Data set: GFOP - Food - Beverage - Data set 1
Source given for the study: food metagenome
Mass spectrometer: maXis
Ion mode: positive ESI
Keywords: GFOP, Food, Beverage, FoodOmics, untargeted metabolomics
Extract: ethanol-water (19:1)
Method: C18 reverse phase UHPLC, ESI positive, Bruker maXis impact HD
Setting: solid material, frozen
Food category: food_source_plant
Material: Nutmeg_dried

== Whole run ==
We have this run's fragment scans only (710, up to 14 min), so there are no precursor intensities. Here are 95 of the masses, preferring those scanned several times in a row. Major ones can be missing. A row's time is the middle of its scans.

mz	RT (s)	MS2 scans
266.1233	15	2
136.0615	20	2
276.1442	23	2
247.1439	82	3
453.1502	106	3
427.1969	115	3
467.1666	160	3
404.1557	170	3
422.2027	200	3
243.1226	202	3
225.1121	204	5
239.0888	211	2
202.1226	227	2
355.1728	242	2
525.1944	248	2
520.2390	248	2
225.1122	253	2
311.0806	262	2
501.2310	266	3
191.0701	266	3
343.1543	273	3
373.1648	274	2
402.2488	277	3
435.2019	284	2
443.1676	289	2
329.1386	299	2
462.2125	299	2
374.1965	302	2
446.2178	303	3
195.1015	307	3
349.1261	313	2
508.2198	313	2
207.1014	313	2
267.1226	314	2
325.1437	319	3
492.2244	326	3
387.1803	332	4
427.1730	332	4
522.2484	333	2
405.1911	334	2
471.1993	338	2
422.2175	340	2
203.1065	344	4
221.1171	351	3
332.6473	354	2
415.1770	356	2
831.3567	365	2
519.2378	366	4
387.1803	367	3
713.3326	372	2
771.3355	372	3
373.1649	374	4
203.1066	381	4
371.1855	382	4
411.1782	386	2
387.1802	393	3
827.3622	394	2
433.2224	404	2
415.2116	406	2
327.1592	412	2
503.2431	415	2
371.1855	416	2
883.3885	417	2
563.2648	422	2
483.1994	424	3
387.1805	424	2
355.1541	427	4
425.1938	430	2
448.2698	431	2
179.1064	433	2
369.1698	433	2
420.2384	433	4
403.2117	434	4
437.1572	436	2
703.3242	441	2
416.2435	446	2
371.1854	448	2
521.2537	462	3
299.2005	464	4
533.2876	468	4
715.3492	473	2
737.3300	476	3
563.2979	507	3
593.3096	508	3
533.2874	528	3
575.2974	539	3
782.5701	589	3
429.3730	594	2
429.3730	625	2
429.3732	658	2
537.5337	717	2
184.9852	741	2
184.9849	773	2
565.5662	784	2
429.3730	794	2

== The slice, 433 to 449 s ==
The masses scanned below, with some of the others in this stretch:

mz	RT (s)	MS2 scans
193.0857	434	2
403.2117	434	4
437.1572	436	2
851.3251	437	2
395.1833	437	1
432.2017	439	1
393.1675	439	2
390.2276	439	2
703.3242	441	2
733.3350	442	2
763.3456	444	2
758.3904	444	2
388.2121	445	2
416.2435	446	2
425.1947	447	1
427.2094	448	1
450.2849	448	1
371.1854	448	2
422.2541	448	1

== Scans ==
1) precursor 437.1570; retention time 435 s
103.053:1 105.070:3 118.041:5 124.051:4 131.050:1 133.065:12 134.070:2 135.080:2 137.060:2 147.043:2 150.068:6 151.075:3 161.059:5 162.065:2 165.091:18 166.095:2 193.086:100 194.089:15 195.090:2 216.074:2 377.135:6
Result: The ion is C23H26NaO7+. (p = 0.93). Likely class: Benzene and substituted derivatives.
Assigned peaks:
377.135 C21H22NaO5+
193.086 C11H13O3+
165.091 C10H13O2+
161.059 C10H9O2+
133.065 C9H9O+

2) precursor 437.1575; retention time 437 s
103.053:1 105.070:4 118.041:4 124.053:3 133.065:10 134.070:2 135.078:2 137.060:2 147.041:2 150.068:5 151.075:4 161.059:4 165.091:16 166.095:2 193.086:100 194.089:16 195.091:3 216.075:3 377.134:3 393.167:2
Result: The ion is C23H26NaO7+. (p = 0.93). Likely class: Benzene and substituted derivatives.
Assigned peaks:
193.086 C11H13O3+
165.091 C10H13O2+
133.065 C9H9O+

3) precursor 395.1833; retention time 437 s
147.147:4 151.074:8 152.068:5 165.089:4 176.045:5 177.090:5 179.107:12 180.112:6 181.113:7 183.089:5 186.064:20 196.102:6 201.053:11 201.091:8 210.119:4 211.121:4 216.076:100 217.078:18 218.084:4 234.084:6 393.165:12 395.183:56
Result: Tentative composition C22H28NaO5+. (p = 0.78).
Assigned peaks:
395.183 C22H28NaO5+ precursor
216.076 C11H13NaO3+•
201.091 C13H13O2+
186.064 C10H11NaO2+•
179.107 C11H15O2+
165.089 C8H14NaO2+
Structure candidates for C22H28O5 [M+Na]+, most likely first:
C=CCc1cc(OC)c(OC(C)Cc2ccc(OC)c(OC)c2)c(OC)c1 (0.13)
C=CCc1cc(OC)c(OC(C)C(OC)c2cccc(OC)c2)c(OC)c1 (in silico) (0.03)
none of these (0.84)

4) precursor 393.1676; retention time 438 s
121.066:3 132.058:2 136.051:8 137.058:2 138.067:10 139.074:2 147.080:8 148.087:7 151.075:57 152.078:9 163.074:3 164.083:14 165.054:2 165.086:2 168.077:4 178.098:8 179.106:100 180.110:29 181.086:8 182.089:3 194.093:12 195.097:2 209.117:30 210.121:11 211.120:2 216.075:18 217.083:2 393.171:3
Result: Tentative composition C22H26NaO5+. (p = 0.56).
Assigned peaks:
393.171 C22H26NaO5+ precursor
216.075 C11H13NaO3+•
209.117 C12H17O3+
194.093 C11H14O3+•
181.086 C10H13O3+
179.106 C11H15O2+
164.083 C10H12O2+•
151.075 C9H11O2+
147.080 C10H11O+
138.067 C8H10O2+•

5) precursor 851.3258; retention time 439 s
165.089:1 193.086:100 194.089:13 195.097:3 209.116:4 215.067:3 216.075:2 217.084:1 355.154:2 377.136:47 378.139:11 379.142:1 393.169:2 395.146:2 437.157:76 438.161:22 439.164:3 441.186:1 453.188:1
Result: C46H52NaO14+; most likely C23H26O7 as [2M+Na]+. No structure assigned. This ion alone may not settle the call. (p = 0.92).
Assigned peaks:
437.157 C23H26NaO7+
209.116 C12H17O3+
193.086 C11H13O3+

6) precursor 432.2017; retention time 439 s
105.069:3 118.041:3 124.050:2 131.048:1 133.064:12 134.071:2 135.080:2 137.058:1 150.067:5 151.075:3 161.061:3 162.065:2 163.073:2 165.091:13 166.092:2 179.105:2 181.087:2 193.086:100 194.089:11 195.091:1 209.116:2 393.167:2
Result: Appears at about the same time as scan 5, and together they fit one molecule, C23H26O7, as [2M+Na]+ there and [M+NH4]+ here. Tentatively C=CCc1cc(OC)c(OC(C)C(OC(C)=O)c2ccc3c(c2)OCO3)c(OC)c1 or a related isomer (C23H26O7, [M+NH4]+). (p = 0.52).
Assigned peaks:
193.086 C11H13O3+
165.091 C10H13O2+
133.064 C9H9O+
Structure candidates for C23H26O7 [M+NH4]+, most likely first:
C=CCc1cc(OC)c(OC(C)C(OC(C)=O)c2ccc3c(c2)OCO3)c(OC)c1 (0.32)
none of these (0.68)

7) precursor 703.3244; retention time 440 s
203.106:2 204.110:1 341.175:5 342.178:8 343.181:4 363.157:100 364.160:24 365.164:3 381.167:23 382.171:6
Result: The ion is C42H48NaO8+. (p = 0.98).
Assigned peaks:
381.167 C21H26NaO5+
363.157 C21H24NaO4+
341.175 C21H25O4+

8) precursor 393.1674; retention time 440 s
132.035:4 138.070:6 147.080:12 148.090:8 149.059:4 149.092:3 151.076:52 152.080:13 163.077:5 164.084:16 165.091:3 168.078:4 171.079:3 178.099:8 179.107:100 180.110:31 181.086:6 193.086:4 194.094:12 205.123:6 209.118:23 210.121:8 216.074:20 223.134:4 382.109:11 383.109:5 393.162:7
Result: C22H26NaO5+; most likely C22H26O5 as [M+Na]+. No structure assigned. This ion alone may not settle the call. (p = 0.91).
Assigned peaks:
205.123 C13H17O2+
194.094 C11H14O3+•
193.086 C11H13O3+
181.086 C10H13O3+
179.107 C11H15O2+
151.076 C9H11O2+
149.059 C9H9O2+
147.080 C10H11O+

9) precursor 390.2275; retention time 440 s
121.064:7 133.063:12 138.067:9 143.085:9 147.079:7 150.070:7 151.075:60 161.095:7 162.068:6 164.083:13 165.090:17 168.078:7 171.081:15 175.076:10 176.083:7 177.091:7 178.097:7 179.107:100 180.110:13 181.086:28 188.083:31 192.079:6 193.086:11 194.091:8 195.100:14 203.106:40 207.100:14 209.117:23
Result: C22H32NO5+; most likely C22H28O5 as [M+NH4]+. No structure assigned. (p = 0.93).
Assigned peaks:
209.117 C12H17O3+
203.106 C13H15O2+
193.086 C11H13O3+
188.083 C12H12O2+•
181.086 C10H13O3+
179.107 C11H15O2+
177.091 C11H13O2+
175.076 C11H11O2+
171.081 C12H11O+
165.090 C10H13O2+
164.083 C10H12O2+•
151.075 C9H11O2+
143.085 C11H11+
121.064 C8H9O+

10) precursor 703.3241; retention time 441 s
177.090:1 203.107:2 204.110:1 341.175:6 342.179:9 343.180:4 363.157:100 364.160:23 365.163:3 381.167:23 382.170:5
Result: The ion is C42H48NaO8+. (p = 0.98).
Assigned peaks:
381.167 C21H26NaO5+
363.157 C21H24NaO4+
341.175 C21H25O4+

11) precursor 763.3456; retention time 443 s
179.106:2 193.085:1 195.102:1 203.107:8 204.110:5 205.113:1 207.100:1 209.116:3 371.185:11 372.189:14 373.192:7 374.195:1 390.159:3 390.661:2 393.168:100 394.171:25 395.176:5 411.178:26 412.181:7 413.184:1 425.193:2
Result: Appears at about the same time as scan 8, and the two masses fit one molecule, C22H26O5, as [M+Na]+ there and [2M+Na]+ here. So this ion is probably C44H52NaO10+.
Assigned peaks:
372.189 C20H29NaO5+•
371.185 C22H27O5+
203.107 C13H15O2+

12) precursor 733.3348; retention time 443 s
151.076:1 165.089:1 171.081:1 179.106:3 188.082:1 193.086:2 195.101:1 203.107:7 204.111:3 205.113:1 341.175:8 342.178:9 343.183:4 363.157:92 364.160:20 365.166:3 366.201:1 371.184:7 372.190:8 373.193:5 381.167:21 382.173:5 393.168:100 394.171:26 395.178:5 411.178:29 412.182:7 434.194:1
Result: Candidate ion formulas, none certain: C41H53N2O6S2+ 0.39.

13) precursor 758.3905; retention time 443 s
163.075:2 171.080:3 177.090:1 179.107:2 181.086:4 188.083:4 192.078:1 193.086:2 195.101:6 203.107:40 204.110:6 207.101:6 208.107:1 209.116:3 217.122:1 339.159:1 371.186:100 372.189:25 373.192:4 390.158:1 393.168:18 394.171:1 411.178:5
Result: C44H56NO10+; most likely C22H26O5 as [2M+NH4]+. No structure assigned. (p = 0.90). Likely class: 2-arylbenzofuran flavonoids. This ion alone may not settle the call.
Assigned peaks:
411.178 C24H27O6+
393.168 C24H25O5+
371.186 C22H27O5+
207.101 C12H15O3+
203.107 C13H15O2+
195.101 C11H15O3+
181.086 C10H13O3+

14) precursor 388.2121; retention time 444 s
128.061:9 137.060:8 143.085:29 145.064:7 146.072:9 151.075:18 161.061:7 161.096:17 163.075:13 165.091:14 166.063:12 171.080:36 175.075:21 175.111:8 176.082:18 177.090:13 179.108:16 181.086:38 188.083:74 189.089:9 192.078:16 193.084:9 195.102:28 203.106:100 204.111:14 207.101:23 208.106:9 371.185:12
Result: Elutes with scan 13, and the two masses fit one molecule, C22H26O5, as [2M+NH4]+ there and [M+NH4]+ here. That would make the ion C22H30NO5+.
Assigned peaks:
371.185 C22H27O5+
207.101 C12H15O3+
203.106 C13H15O2+
195.102 C11H15O3+
192.078 C11H12O3+•
188.083 C12H12O2+•
181.086 C10H13O3+
177.090 C11H13O2+
175.111 C12H15O+
175.075 C11H11O2+
171.080 C12H11O+
166.063 C9H10O3+•
165.091 C10H13O2+
163.075 C10H11O2+
161.096 C11H13O+
151.075 C9H11O2+
145.064 C10H9O+
143.085 C11H11+
137.060 C8H9O2+
Structure candidates for C22H26O5 [M+NH4]+, most likely first:
Licarin C, CC=Cc1cc(OC)c2c(c1)C(C)C(c1cc(OC)c(OC)c(OC)c1)O2 (0.32)
CC=Cc1cc2c(cc1OC)OC(c1cc(OC)c(OC)c(OC)c1)C2C (0.15)
none of these (0.53)

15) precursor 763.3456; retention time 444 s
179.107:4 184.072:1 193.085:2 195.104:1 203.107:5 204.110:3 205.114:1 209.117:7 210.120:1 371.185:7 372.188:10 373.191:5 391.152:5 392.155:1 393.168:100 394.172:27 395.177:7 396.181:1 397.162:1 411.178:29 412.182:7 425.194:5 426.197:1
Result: Elutes with scan 8, and the two masses fit one molecule, C22H26O5, as [M+Na]+ there and [2M+Na]+ here. So this ion is probably C44H52NaO10+.
Assigned peaks:
371.185 C22H27O5+
209.117 C12H17O3+
203.107 C13H15O2+
179.107 C11H15O2+

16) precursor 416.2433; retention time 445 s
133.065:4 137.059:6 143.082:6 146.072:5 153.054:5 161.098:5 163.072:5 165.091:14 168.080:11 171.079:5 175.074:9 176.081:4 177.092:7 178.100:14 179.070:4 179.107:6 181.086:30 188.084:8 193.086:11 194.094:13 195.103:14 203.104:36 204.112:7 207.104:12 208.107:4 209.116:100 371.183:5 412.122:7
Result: The ion is C24H34NO5+. (p = 0.91).
Assigned peaks:
209.116 C12H17O3+
207.104 C15H13N+•
195.103 C14H13N+•
194.094 C11H14O3+•
193.086 C11H13O3+
181.086 C10H13O3+
179.107 C11H15O2+
179.070 C10H11O3+
175.074 C11H11O2+
168.080 C12H10N+
165.091 C10H13O2+
153.054 C8H9O3+
137.059 C8H9O2+

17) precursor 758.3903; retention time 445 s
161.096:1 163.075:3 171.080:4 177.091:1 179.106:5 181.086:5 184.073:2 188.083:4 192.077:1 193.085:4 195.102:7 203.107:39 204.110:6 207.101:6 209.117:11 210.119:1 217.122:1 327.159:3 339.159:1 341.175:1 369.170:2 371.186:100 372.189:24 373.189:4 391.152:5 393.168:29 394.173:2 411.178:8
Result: C44H56NO10+; most likely C22H26O5 as [2M+NH4]+. No structure assigned. (p = 0.89). Likely class: 2-arylbenzofuran flavonoids. This ion alone may not settle the call.
Assigned peaks:
411.178 C24H27O6+
393.168 C24H25O5+
371.186 C22H27O5+
209.117 C12H17O3+
207.101 C12H15O3+
203.107 C13H15O2+
195.102 C11H15O3+
181.086 C10H13O3+
179.106 C11H15O2+

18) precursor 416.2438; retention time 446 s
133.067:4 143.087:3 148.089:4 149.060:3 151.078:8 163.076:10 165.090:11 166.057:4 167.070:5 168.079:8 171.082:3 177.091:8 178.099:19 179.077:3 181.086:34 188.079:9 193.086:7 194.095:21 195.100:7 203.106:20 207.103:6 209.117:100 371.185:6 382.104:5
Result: The ion is C24H34NO5+. (p = 0.91).
Assigned peaks:
371.185 C22H27O5+
209.117 C12H17O3+
203.106 C13H15O2+
193.086 C11H13O3+
181.086 C10H13O3+
178.099 C11H14O2+•
177.091 C11H13O2+
167.070 C9H11O3+

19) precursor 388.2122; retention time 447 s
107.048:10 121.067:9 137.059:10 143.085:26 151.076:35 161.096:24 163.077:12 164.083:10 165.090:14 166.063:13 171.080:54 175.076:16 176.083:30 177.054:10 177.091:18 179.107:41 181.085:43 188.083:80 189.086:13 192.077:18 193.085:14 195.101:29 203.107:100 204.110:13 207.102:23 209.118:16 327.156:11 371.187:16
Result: Appears at about the same time as scan 13, and together they fit one molecule, C22H26O5, as [2M+NH4]+ there and [M+NH4]+ here. That would make the ion C22H30NO5+.
Assigned peaks:
207.102 C12H15O3+
203.107 C13H15O2+
195.101 C11H15O3+
193.085 C11H13O3+
188.083 C12H12O2+•
181.085 C10H13O3+
179.107 C11H15O2+
177.091 C11H13O2+
177.054 C10H9O3+
176.083 C11H12O2+•
175.076 C11H11O2+
171.080 C12H11O+
166.063 C9H10O3+•
165.090 C10H13O2+
164.083 C10H12O2+•
161.096 C11H13O+
151.076 C9H11O2+
143.085 C11H11+
137.059 C8H9O2+
107.048 C7H7O+
Structure candidates for C22H26O5 [M+NH4]+, most likely first:
Licarin C, CC=Cc1cc(OC)c2c(c1)C(C)C(c1cc(OC)c(OC)c(OC)c1)O2 (0.32)
CC=Cc1cc2c(cc1OC)OC(c1cc(OC)c(OC)c(OC)c1)C2C (0.15)
none of these (0.53)

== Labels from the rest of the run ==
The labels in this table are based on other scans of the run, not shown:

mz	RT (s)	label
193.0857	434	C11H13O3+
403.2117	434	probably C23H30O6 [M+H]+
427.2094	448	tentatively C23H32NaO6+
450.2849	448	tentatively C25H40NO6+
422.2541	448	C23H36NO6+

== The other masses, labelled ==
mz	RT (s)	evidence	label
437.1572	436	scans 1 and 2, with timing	probably [M+Na]+ of the molecule that gives 432.2017 (C23H26O7)
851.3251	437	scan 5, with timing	probably [2M+Na]+ of the molecule that gives 432.2017 (C23H26O7)
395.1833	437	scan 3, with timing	probably [M+Na]+ of the molecule that gives 390.2276 (C22H28O5)
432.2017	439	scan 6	tentatively C=CCc1cc(OC)c(OC(C)C(OC(C)=O)c2ccc3c(c2)OCO3)c(OC)c1 or an isomer, C23H26O7 [M+NH4]+
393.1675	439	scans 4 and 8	probably C22H26O5 [M+Na]+
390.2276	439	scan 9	probably C22H28O5 [M+NH4]+
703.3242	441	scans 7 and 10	C42H48NaO8+
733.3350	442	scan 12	unknown
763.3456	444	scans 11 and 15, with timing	probably [2M+Na]+ of the molecule that gives 388.2121 (C22H26O5)
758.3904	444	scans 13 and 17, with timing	probably [2M+NH4]+ of the molecule that gives 388.2121 (C22H26O5)
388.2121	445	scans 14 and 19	probably C22H26O5 [M+NH4]+
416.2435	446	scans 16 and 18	C24H34NO5+
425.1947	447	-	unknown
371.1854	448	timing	probably [M+H]+ of the molecule that gives 388.2121 (C22H26O5)

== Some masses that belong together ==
- At 439 s, 3 masses probably come from one molecule, tentatively C=CCc1cc(OC)c(OC(C)C(OC(C)=O)c2ccc3c(c2)OCO3)c(OC)c1 or an isomer (C23H26O7): 432.2017 [M+NH4]+, 437.1572 [M+Na]+ and 851.3251 [2M+Na]+.
- At 439 s, 2 masses probably come from one molecule, C22H28O5: 390.2276 [M+NH4]+ and 395.1833 [M+Na]+.
- At 445 s, 4 masses probably come from one molecule, C22H26O5: 388.2121 [M+NH4]+, 371.1854 [M+H]+, 763.3456 [2M+Na]+ and 758.3904 [2M+NH4]+.